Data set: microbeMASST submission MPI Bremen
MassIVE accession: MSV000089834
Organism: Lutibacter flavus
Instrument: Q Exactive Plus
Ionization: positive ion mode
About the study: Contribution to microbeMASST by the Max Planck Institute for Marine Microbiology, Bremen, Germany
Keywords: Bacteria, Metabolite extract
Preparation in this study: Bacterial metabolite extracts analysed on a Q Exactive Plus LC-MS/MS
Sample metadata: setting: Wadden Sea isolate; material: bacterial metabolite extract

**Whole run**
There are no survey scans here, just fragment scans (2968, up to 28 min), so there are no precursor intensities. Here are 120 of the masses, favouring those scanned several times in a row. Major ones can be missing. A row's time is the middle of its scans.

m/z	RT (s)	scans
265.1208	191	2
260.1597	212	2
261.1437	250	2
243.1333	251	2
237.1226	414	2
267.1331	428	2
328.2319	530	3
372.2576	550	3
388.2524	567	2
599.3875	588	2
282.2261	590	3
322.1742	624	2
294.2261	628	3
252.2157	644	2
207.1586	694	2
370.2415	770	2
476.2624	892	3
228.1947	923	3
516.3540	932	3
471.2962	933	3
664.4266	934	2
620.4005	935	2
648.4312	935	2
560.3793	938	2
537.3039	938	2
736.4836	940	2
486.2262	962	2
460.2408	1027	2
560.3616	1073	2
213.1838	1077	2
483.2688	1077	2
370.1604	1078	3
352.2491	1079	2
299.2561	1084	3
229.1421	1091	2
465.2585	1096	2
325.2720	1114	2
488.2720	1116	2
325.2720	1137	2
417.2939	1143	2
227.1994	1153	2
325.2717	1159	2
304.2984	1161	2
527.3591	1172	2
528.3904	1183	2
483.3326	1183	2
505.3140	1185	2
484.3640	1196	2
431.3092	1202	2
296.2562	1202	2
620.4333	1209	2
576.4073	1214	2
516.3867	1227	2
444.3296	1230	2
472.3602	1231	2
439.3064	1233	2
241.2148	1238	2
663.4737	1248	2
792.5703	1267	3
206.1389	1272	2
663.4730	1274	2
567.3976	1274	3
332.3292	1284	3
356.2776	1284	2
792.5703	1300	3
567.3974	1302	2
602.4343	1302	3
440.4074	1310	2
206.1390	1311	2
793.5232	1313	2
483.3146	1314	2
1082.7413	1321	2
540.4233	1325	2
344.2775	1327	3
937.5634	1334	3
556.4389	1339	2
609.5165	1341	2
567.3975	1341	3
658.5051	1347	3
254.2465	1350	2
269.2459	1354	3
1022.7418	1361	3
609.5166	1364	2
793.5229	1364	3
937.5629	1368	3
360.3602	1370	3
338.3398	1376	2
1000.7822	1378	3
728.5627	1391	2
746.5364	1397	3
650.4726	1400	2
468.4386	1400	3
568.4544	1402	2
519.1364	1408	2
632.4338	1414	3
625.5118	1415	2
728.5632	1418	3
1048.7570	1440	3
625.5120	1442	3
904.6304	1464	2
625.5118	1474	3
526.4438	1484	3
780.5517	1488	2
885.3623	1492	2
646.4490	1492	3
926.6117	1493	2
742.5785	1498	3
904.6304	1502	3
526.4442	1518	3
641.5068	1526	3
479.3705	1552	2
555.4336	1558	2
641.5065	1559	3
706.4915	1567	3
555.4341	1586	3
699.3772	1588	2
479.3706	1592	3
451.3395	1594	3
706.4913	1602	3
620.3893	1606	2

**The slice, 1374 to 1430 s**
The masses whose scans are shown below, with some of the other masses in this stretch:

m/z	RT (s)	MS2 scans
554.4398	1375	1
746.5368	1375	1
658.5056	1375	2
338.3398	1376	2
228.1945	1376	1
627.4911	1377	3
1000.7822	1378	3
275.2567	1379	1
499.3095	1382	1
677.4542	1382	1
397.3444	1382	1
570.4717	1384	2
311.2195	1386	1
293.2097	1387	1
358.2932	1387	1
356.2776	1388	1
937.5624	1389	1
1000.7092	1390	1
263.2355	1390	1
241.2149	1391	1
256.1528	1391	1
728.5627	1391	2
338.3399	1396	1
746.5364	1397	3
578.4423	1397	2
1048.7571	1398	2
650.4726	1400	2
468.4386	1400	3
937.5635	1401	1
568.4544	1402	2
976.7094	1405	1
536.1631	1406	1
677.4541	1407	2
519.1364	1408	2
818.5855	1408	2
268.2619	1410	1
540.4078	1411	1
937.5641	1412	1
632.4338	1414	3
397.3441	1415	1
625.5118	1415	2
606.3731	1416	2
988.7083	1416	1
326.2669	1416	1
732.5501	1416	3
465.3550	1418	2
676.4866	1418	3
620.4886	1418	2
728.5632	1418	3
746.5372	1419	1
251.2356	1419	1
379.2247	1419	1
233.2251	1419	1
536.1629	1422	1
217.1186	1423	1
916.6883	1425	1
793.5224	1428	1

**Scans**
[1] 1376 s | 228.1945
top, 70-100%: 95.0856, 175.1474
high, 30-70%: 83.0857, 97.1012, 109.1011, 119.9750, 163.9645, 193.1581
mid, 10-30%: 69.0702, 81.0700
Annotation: Ion formula C13H26NO2+; adduct and structure open. Possibly formed in the source.
Peak formulas, by exact mass: 69.0702 C5H9+ (loss of C8H17NO2); 81.0700 C6H9+ (loss of C7H17NO2); 83.0857 C6H11+ (loss of C7H15NO2); 95.0856 C7H11+ (loss of C6H15NO2); 97.1012 C7H13+ (loss of C6H13NO2); 109.1011 C8H13+ (loss of C5H13NO2); 175.1474 C13H19+ (loss of 2 H2O + NH3); 193.1581 C13H21O+ (loss of H2O + NH3)

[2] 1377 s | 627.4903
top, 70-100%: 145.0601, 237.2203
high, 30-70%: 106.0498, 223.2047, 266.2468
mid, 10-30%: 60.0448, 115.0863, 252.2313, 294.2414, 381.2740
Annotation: Likely formula C35H66N2O7 ([M+H]+, ion C35H67N2O7+). Class: Carboxylic acids and derivatives.
Chance of each structure for C35H66N2O7 [M+H]+: CCCCCCCCCCCCCCC(=O)OC(CCCCCCC)CCCCCCC(=O)NCC(=O)NC(CO)C(=O)O 9%; NAGlySer 14:0/16:0, CCCCCCCCCCCCCC(=O)OC(CCCCCCCC)CCCCCCC(=O)NCC(=O)NC(CO)C(=O)O 5%; CC(C)CCCCCCCCCCC(=O)OC(CCCCCCCCCCC(C)C)CC(=O)NCC(=O)NC(CO)C(=O)O (in silico) 3%; something else 83%
Peak formulas, by exact mass: 60.0448 C2H6NO+; 106.0498 C3H8NO3+; 115.0863 C5H11N2O+; 145.0601 C5H9N2O3+; 223.2047 C15H27O+; 237.2203 C16H29O+; 252.2313 C16H30NO+; 266.2468 C17H32NO+; 294.2414 C18H32NO2+; 381.2740 C21H37N2O4+

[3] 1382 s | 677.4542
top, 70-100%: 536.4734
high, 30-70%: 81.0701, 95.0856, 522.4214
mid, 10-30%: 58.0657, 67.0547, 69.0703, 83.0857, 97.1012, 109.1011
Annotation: Fragments with one fitting formula: 109.1011 C8H13+, 97.1012 C7H13+, 95.0856 C7H11+, 83.0857 C6H11+, 81.0701 C6H9+, 69.0703 C5H9+, 67.0547 C5H7+.

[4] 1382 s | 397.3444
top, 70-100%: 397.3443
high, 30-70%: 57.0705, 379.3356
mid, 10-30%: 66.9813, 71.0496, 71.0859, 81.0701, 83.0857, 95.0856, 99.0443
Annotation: Ion formula C28H45O+; adduct and structure open. Class: Steroids and steroid derivatives.
Peak formulas, by exact mass: 57.0705 C4H9+; 71.0496 C4H7O+; 71.0859 C5H11+; 81.0701 C6H9+; 83.0857 C6H11+; 95.0856 C7H11+; 379.3356 C28H43+ (loss of H2O); 397.3443 precursor

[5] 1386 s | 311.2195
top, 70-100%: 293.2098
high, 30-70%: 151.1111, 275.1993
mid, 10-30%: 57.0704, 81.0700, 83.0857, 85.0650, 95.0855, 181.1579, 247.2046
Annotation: Ion formula C18H31O4+; adduct and structure open.
Peak formulas, by exact mass: 57.0704 C4H9+; 81.0700 C6H9+; 83.0857 C6H11+; 85.0650 C5H9O+; 95.0855 C7H11+; 151.1111 C10H15O+ (loss of C8H16O3); 181.1579 C12H21O+ (loss of C6H10O3); 247.2046 C17H27O+ (loss of CH2O2 + H2O); 275.1993 C18H27O2+ (loss of 2 H2O); 293.2098 C18H29O3+ (loss of H2O)

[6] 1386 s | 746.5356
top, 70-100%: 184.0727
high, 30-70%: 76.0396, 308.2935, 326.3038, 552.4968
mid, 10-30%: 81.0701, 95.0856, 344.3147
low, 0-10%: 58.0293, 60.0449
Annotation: Fragments with one fitting formula: 95.0856 C7H11+, 81.0701 C6H9+, 76.0396 C2H6NO2+, 58.0293 C2H4NO+.

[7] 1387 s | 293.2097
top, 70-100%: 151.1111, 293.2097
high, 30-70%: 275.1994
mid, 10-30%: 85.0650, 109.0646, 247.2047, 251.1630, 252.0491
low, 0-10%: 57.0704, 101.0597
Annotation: Ion formula C18H29O3+; adduct and structure open.
Peak formulas, by exact mass: 57.0704 C4H9+; 85.0650 C5H9O+; 101.0597 C5H9O2+ (loss of C13H20O); 109.0646 C7H9O+ (loss of C11H20O2); 151.1111 C10H15O+ (loss of C8H14O2); 247.2047 C17H27O+ (loss of CH2O2); 251.1630 C15H23O3+ (loss of C3H6); 275.1994 C18H27O2+ (loss of H2O); 293.2097 precursor

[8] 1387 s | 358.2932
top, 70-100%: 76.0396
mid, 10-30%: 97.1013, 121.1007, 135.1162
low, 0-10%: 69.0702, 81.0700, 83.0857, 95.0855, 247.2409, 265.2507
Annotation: Ion formula C20H40NO4+; adduct and structure open. Class: Carboxylic acids and derivatives.
Peak formulas, by exact mass: 69.0702 C5H9+; 76.0396 C2H6NO2+; 81.0700 C6H9+; 83.0857 C6H11+; 95.0855 C7H11+; 97.1013 C7H13+; 121.1007 C9H13+; 135.1162 C10H15+; 247.2409 C18H31+

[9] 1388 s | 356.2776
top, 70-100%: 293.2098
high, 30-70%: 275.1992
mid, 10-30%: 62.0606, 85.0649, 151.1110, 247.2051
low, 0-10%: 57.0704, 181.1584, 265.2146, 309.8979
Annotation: Ion formula C20H38NO4+; adduct and structure open.
Peak formulas, by exact mass: 57.0704 C4H9+; 62.0606 C2H8NO+; 85.0649 C5H9O+; 151.1110 C10H15O+; 181.1584 C12H21O+ (loss of C8H17NO3); 247.2051 C17H27O+; 275.1992 C18H27O2+; 293.2098 C18H29O3+

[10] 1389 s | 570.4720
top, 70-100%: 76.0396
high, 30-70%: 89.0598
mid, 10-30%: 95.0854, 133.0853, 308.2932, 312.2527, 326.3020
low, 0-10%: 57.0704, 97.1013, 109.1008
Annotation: Ion formula probably C33H64NO6+. This scan alone may not settle the call.
Peak formulas, by exact mass: 57.0704 C4H9+; 76.0396 C2H6NO2+; 95.0854 C7H11+; 97.1013 C7H13+; 109.1008 C8H13+; 308.2932 C20H38NO+; 312.2527 C18H34NO3+

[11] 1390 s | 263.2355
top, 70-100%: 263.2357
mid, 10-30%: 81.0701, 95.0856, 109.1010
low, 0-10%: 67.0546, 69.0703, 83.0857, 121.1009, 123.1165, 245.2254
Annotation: Ion formula C18H31O+; adduct and structure open. Class: Fatty Acyls.
Peak formulas, by exact mass: 67.0546 C5H7+ (loss of C13H24O); 69.0703 C5H9+ (loss of C13H22O); 81.0701 C6H9+ (loss of C12H22O); 83.0857 C6H11+ (loss of C12H20O); 95.0856 C7H11+ (loss of C11H20O); 109.1010 C8H13+ (loss of C10H18O); 121.1009 C9H13+ (loss of C9H18O); 123.1165 C9H15+ (loss of C9H16O); 245.2254 C18H29+ (loss of H2O); 263.2357 precursor

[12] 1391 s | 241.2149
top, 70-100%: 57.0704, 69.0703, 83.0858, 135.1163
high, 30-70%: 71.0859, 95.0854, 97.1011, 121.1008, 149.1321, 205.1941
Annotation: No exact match. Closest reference: 16-hydroxypalmitic acid, O=C(O)CCCCCCCCCCCCCCCO ([M+H-H2O]+ 255.2319), shifted by -14.0157 (-CH2). 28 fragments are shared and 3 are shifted. Ion formula C15H29O2+.
Peak formulas, by exact mass: 57.0704 C4H9+ (loss of C11H20O2); 69.0703 C5H9+ (loss of C10H20O2); 71.0859 C5H11+ (loss of C10H18O2); 83.0858 C6H11+ (loss of C9H18O2); 95.0854 C7H11+ (loss of C8H18O2); 97.1011 C7H13+ (loss of C8H16O2); 121.1008 C9H13+; 205.1941 C15H25+ (loss of 2 H2O)

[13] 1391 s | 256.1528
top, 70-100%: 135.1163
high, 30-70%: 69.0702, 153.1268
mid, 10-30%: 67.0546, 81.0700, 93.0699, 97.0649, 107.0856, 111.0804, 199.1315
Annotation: Ion formula probably C13H22NO4+.
Peak formulas, by exact mass: 67.0546 C5H7+ (loss of C8H15NO4); 69.0702 C5H9+ (loss of C8H13NO4); 81.0700 C6H9+ (loss of C7H13NO4); 93.0699 C7H9+ (loss of C6H13NO4); 97.0649 C6H9O+ (loss of C7H13NO3); 107.0856 C8H11+ (loss of C5H11NO4); 111.0804 C7H11O+ (loss of C6H11NO3); 135.1163 C10H15+ (loss of C3H7NO4); 153.1268 C10H17O+ (loss of C3H5NO3)

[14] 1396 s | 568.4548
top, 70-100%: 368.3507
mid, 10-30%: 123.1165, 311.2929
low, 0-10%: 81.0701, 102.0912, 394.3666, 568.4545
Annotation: Likely formula C33H61NO6 ([M+H]+, ion C33H62NO6+). Class: Fatty Acyls.
Chance of each structure for C33H61NO6 [M+H]+: CCCCCCCCCCCCCCCCCC(=O)OCCN1C(C)(C)CC(OC(=O)CCC(=O)O)CC1(C)C (in silico) 22%; something else 78%
Peak formulas, by exact mass: 81.0701 C6H9+; 102.0912 C5H12NO+; 123.1165 C9H15+; 311.2929 C20H39O2+; 368.3507 C23H46NO2+; 394.3666 C25H48NO2+ (loss of C8H14O4); 568.4545 precursor

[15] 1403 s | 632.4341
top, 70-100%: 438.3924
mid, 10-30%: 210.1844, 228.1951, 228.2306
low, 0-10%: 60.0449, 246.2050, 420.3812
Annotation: Ion formula probably C33H62NO10+.
Peak formulas, by exact mass: 210.1844 C13H24NO+; 228.1951 C13H26NO2+; 246.2050 C13H28NO3+; 420.3812 C27H50NO2+; 438.3924 C27H52NO3+ (loss of C6H10O7)

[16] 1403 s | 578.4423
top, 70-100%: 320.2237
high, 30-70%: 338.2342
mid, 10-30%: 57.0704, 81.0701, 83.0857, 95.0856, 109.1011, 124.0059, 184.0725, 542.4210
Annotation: Likely formula C31H63NO6S ([M+H]+, ion C31H64NO6S+). Class: Fatty Acyls.
Chance of each structure for C31H63NO6S [M+H]+: CCCCCCCCCCCCCC(O)C(=O)NC(CS(=O)(=O)O)C(O)CCCCCCCCCCCCC 12%; CC(C)CCCCCCCCCCC(O)C(=O)NC(CS(=O)(=O)O)C(O)CCCCCCCCCCC(C)C (in silico) 8%; something else 80%
Peak formulas, by exact mass: 57.0704 C4H9+; 81.0701 C6H9+; 83.0857 C6H11+; 95.0856 C7H11+; 109.1011 C8H13+; 124.0059 C2H6NO3S+; 320.2237 C16H34NO3S+; 338.2342 C16H36NO4S+; 542.4210 C31H60NO4S+ (loss of 2 H2O)

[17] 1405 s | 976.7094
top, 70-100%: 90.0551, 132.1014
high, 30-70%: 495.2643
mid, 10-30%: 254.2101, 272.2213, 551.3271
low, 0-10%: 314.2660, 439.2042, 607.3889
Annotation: Fragments with one fitting formula: 132.1014 C6H14NO2+, 90.0551 C3H8NO2+.

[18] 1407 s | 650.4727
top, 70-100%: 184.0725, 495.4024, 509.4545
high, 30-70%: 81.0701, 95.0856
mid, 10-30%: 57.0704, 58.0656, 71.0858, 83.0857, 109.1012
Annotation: Ion formula C34H69NO8P+; adduct and structure open. Class: Glycerophospholipids.
Peak formulas, by exact mass: 57.0704 C4H9+; 58.0656 C3H8N+; 71.0858 C5H11+; 81.0701 C6H9+; 83.0857 C6H11+; 95.0856 C7H11+; 109.1012 C8H13+; 184.0725 C5H15NO4P+; 495.4024 C30H55O5+; 509.4545 C32H61O4+ (loss of C2H8NO4P)

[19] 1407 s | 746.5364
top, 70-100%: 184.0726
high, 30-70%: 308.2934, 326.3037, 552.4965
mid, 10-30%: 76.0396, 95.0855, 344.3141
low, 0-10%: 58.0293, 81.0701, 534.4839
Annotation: Fragments with one fitting formula: 95.0855 C7H11+, 81.0701 C6H9+, 76.0396 C2H6NO2+.

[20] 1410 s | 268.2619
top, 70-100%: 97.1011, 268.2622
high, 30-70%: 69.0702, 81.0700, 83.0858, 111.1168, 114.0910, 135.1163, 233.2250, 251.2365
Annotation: Level 3: related to FA 18:1 amide, with -CH2 (-14.0157 Da). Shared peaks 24, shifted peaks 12. Likely C17H33NO, observed as [M+H]+. Reads as one CH2 fewer (demethylated form or lower homolog).
Peak formulas, by exact mass: 69.0702 C5H9+ (loss of C12H25NO); 81.0700 C6H9+ (loss of C11H25NO); 83.0858 C6H11+ (loss of C11H23NO); 97.1011 C7H13+ (loss of C10H21NO); 111.1168 C8H15+ (loss of C9H19NO); 114.0910 C6H12NO+ (loss of C11H22); 135.1163 C10H15+; 233.2250 C17H29+ (loss of H2O + NH3); 251.2365 C17H31O+ (loss of NH3); 268.2622 precursor

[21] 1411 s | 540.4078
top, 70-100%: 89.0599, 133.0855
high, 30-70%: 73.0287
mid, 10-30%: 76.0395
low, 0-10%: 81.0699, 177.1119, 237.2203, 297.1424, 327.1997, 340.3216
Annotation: Ion formula C27H58NO9+; adduct and structure open.
Peak formulas, by exact mass: 73.0287 C3H5O2+; 81.0699 C6H9+; 89.0599 C4H9O2+; 133.0855 C6H13O3+; 177.1119 C8H17O4+; 237.2203 C16H29O+; 327.1997 C14H31O8+

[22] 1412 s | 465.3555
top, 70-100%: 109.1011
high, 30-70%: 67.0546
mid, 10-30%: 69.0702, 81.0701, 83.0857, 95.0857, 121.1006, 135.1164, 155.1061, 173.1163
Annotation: Ion formula probably C28H49O5+. Possibly formed in the source.
Peak formulas, by exact mass: 67.0546 C5H7+; 69.0702 C5H9+; 81.0701 C6H9+; 83.0857 C6H11+; 95.0857 C7H11+; 109.1011 C8H13+; 121.1006 C9H13+; 135.1164 C10H15+; 155.1061 C9H15O2+; 173.1163 C9H17O3+

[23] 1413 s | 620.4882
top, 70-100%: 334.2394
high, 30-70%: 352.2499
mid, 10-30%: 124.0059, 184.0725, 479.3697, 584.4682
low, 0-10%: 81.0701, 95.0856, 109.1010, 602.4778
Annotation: Tentatively Sulfobacin A, CC(C)CCCCCCCCCCCC(O)CC(=O)NC(CS(=O)(=O)O)C(O)CCCCCCCCCCCC(C)C or a related isomer (C34H69NO6S, [M+H]+). Class: Fatty Acyls.
Peak formulas, by exact mass: 81.0701 C6H9+; 95.0856 C7H11+; 109.1010 C8H13+; 124.0059 C2H6NO3S+; 334.2394 C17H36NO3S+; 352.2499 C17H38NO4S+; 584.4682 C34H66NO4S+ (loss of 2 H2O); 602.4778 C34H68NO5S+ (loss of H2O)

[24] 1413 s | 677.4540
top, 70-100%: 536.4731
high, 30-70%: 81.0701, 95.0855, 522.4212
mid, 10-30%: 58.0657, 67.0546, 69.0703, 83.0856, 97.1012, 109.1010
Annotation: Fragments with one fitting formula: 109.1010 C8H13+, 97.1012 C7H13+, 95.0855 C7H11+, 83.0856 C6H11+, 81.0701 C6H9+, 69.0703 C5H9+, 67.0546 C5H7+, 58.0657 C3H8N+.

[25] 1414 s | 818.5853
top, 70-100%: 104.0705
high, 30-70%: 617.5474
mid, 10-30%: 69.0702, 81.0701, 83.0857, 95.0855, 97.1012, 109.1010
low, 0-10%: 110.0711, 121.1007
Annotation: Fragments with one fitting formula: 121.1007 C9H13+, 110.0711 C5H8N3+, 109.1010 C8H13+, 104.0705 C4H10NO2+, 97.1012 C7H13+, 95.0855 C7H11+, 83.0857 C6H11+, 81.0701 C6H9+, 69.0702 C5H9+.

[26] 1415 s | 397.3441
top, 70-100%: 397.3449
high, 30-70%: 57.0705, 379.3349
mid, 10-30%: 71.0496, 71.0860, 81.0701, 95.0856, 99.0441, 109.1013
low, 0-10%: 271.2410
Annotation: Ion formula C28H45O+; adduct and structure open.
Peak formulas, by exact mass: 57.0705 C4H9+; 71.0496 C4H7O+; 71.0860 C5H11+; 81.0701 C6H9+; 95.0856 C7H11+; 109.1013 C8H13+; 271.2410 C20H31+ (loss of C8H14O); 379.3349 C28H43+ (loss of H2O); 397.3449 precursor

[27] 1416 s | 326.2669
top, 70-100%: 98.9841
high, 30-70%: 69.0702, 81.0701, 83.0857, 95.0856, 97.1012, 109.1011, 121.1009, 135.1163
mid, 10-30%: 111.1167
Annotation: Ion formula C19H36NO3+; adduct and structure open. Class: Carboxylic acids and derivatives.
Peak formulas, by exact mass: 69.0702 C5H9+; 81.0701 C6H9+; 83.0857 C6H11+; 95.0856 C7H11+; 97.1012 C7H13+; 109.1011 C8H13+; 111.1167 C8H15+; 121.1009 C9H13+; 135.1163 C10H15+ (loss of C9H21NO3)

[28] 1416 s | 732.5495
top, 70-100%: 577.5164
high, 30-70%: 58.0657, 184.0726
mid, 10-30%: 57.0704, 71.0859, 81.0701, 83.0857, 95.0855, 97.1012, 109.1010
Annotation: Likely formula C40H78NO8P ([M+H]+, ion C40H79NO8P+).
Chance of each structure for C40H78NO8P [M+H]+: PE-NMe(18:0/16:1(9Z)), CCCCCCC=CCCCCCCCC(=O)OC(COC(=O)CCCCCCCCCCCCCCCCC)COP(=O)(O)OCCNC 19%; PE-NMe(16:1(9Z)/18:0), CCCCCCC=CCCCCCCCC(=O)OCC(COP(=O)(O)OCCNC)OC(=O)CCCCCCCCCCCCCCCCC 16%; something else 65%
Peak formulas, by exact mass: 57.0704 C4H9+; 58.0657 C3H8N+; 71.0859 C5H11+; 81.0701 C6H9+; 83.0857 C6H11+; 95.0855 C7H11+; 97.1012 C7H13+; 109.1010 C8H13+; 184.0726 C5H15NO4P+; 577.5164 C37H69O4+ (loss of C3H10NO4P)

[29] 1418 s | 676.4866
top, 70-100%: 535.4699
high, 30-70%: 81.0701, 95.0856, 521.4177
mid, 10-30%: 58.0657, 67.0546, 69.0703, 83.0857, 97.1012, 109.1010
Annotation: Ion formula C36H71NO8P+; adduct and structure open.
Peak formulas, by exact mass: 58.0657 C3H8N+; 67.0546 C5H7+; 69.0703 C5H9+; 81.0701 C6H9+; 83.0857 C6H11+; 95.0856 C7H11+; 97.1012 C7H13+; 109.1010 C8H13+; 521.4177 C32H57O5+; 535.4699 C34H63O4+ (loss of C2H8NO4P)

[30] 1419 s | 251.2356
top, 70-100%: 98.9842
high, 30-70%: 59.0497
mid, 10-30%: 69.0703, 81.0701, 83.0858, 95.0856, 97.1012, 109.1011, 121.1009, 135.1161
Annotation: Ion formula C17H31O+; adduct and structure open.
Peak formulas, by exact mass: 59.0497 C3H7O+ (loss of C14H24); 69.0703 C5H9+ (loss of C12H22O); 81.0701 C6H9+ (loss of C11H22O); 83.0858 C6H11+ (loss of C11H20O); 95.0856 C7H11+ (loss of C10H20O); 97.1012 C7H13+ (loss of C10H18O); 109.1011 C8H13+ (loss of C9H18O); 121.1009 C9H13+ (loss of C8H18O); 135.1161 C10H15+ (loss of C7H16O)

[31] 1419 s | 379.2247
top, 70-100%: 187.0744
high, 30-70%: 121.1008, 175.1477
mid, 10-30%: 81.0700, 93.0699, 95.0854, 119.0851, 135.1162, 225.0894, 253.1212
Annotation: Ion formula probably C25H31O3+.
Peak formulas, by exact mass: 81.0700 C6H9+; 93.0699 C7H9+; 95.0854 C7H11+; 119.0851 C9H11+; 121.1008 C9H13+; 135.1162 C10H15+; 175.1477 C13H19+; 187.0744 C12H11O2+ (loss of C13H20O); 253.1212 C17H17O2+ (loss of C8H14O)

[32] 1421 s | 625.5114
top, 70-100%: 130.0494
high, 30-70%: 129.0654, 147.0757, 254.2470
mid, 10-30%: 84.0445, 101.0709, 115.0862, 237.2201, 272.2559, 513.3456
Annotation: Likely formula C36H68N2O6 ([M+H]+, ion C36H69N2O6+). Class: Carboxylic acids and derivatives.
Chance of each structure for C36H68N2O6 [M+H]+: CC(C)CCCCCCCCCCCC(=O)OC(CCCCCCCCCCC(C)C)CC(=O)NC(CCC(N)=O)C(=O)O (in silico) 11%; CCCCCCCCCCCCCC(CC(=O)NC(CCC(N)=O)C(=O)O)OC(=O)CCCCCCCCCCCC(C)C (in silico) 4%; something else 85%
Peak formulas, by exact mass: 84.0445 C4H6NO+; 101.0709 C4H9N2O+; 115.0862 C5H11N2O+; 129.0654 C5H9N2O2+; 130.0494 C5H8NO3+; 147.0757 C5H11N2O3+; 237.2201 C16H29O+; 254.2470 C16H32NO+

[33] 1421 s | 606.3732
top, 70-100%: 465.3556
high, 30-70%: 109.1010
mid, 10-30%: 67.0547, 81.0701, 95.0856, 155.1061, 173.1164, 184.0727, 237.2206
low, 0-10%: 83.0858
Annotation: Ion formula C30H57NO9P+; adduct and structure open.
Peak formulas, by exact mass: 67.0547 C5H7+; 81.0701 C6H9+; 83.0858 C6H11+; 95.0856 C7H11+; 109.1010 C8H13+; 155.1061 C9H15O2+; 173.1164 C9H17O3+; 184.0727 C5H15NO4P+; 237.2206 C16H29O+; 465.3556 C28H49O5+ (loss of C2H8NO4P)

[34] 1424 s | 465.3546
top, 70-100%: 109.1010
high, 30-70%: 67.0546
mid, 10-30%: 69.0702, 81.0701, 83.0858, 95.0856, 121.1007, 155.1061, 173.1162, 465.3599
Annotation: Precursor ion composition C28H49O5+; no structure assigned.
Peak formulas, by exact mass: 67.0546 C5H7+; 69.0702 C5H9+; 81.0701 C6H9+; 83.0858 C6H11+; 95.0856 C7H11+; 109.1010 C8H13+; 121.1007 C9H13+; 155.1061 C9H15O2+; 173.1162 C9H17O3+; 465.3599 precursor

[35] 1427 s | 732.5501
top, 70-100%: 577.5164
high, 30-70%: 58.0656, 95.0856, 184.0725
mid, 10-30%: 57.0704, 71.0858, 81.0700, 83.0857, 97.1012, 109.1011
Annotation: Likely formula C40H78NO8P ([M+H]+, ion C40H79NO8P+). Class: Glycerophospholipids.
Chance of each structure for C40H78NO8P [M+H]+: PE-NMe(18:0/16:1(9Z)), CCCCCCC=CCCCCCCCC(=O)OC(COC(=O)CCCCCCCCCCCCCCCCC)COP(=O)(O)OCCNC 19%; PE-NMe(16:1(9Z)/18:0), CCCCCCC=CCCCCCCCC(=O)OCC(COP(=O)(O)OCCNC)OC(=O)CCCCCCCCCCCCCCCCC 16%; something else 65%
Peak formulas, by exact mass: 57.0704 C4H9+; 58.0656 C3H8N+; 71.0858 C5H11+; 81.0700 C6H9+; 83.0857 C6H11+; 95.0856 C7H11+; 97.1012 C7H13+; 109.1011 C8H13+; 184.0725 C5H15NO4P+; 577.5164 C37H69O4+ (loss of C3H10NO4P)

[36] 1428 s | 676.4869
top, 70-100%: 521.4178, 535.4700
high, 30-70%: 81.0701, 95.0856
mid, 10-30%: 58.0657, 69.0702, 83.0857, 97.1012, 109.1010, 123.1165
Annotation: Ion formula C36H71NO8P+; adduct and structure open. Class: Glycerophospholipids.
Peak formulas, by exact mass: 58.0657 C3H8N+; 69.0702 C5H9+; 81.0701 C6H9+; 83.0857 C6H11+; 95.0856 C7H11+; 97.1012 C7H13+; 109.1010 C8H13+; 123.1165 C9H15+; 521.4178 C32H57O5+; 535.4700 C34H63O4+ (loss of C2H8NO4P)

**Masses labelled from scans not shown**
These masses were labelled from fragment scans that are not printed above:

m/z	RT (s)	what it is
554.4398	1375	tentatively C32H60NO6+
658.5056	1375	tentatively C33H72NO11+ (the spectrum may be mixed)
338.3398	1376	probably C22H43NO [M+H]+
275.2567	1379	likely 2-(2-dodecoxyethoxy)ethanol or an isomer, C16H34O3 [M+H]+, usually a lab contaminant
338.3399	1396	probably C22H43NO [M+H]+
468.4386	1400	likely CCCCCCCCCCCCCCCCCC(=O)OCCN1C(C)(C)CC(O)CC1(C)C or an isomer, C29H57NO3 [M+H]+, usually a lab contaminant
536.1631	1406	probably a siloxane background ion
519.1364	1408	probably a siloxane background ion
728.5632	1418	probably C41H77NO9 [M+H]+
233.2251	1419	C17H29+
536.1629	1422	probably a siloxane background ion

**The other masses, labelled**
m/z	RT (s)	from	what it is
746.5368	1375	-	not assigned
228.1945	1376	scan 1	C13H26NO2+
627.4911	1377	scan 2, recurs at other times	probably C35H66N2O7 [M+H]+ (perhaps background, or a peak's tail)
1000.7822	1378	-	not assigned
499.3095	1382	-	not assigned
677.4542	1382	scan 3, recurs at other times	not assigned (perhaps background, or a peak's tail)
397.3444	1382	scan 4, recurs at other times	C28H45O+ (perhaps background, or a peak's tail)
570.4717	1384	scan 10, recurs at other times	tentatively C33H64NO6+ (perhaps background, or a peak's tail)
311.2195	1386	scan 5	C18H31O4+
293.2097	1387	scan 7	C18H29O3+
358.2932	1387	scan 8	C20H40NO4+
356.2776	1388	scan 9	C20H38NO4+
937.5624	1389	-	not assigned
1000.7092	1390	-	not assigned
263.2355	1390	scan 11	C18H31O+
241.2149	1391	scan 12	C15H29O2+
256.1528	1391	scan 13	tentatively C13H22NO4+
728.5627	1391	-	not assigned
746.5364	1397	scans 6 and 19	not assigned
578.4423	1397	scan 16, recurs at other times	probably C31H63NO6S [M+H]+ (perhaps background, or a peak's tail)
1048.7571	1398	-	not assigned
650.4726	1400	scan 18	C34H69NO8P+
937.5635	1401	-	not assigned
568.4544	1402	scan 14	probably C33H61NO6 [M+H]+
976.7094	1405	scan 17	not assigned
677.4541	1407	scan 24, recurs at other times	not assigned (perhaps background, or a peak's tail)
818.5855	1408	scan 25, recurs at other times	not assigned (perhaps background, or a peak's tail)
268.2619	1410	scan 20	probably C17H33NO [M+H]+
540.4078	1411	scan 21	C27H58NO9+
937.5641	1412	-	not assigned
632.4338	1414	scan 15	tentatively C33H62NO10+
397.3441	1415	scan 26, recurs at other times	C28H45O+ (perhaps background, or a peak's tail)
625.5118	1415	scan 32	probably C36H68N2O6 [M+H]+
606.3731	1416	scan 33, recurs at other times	C30H57NO9P+ (perhaps background, or a peak's tail)
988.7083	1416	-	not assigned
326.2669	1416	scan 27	C19H36NO3+
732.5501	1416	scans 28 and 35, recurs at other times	probably C40H78NO8P [M+H]+ (perhaps background, or a peak's tail)
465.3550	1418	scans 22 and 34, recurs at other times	tentatively C28H49O5+ (perhaps background, or a peak's tail)
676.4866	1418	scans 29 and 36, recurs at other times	C36H71NO8P+ (perhaps background, or a peak's tail)
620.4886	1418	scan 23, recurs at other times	tentatively Sulfobacin A or an isomer, C34H69NO6S [M+H]+ (perhaps background, or a peak's tail)
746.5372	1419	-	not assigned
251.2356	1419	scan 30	C17H31O+
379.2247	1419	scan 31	tentatively C25H31O3+
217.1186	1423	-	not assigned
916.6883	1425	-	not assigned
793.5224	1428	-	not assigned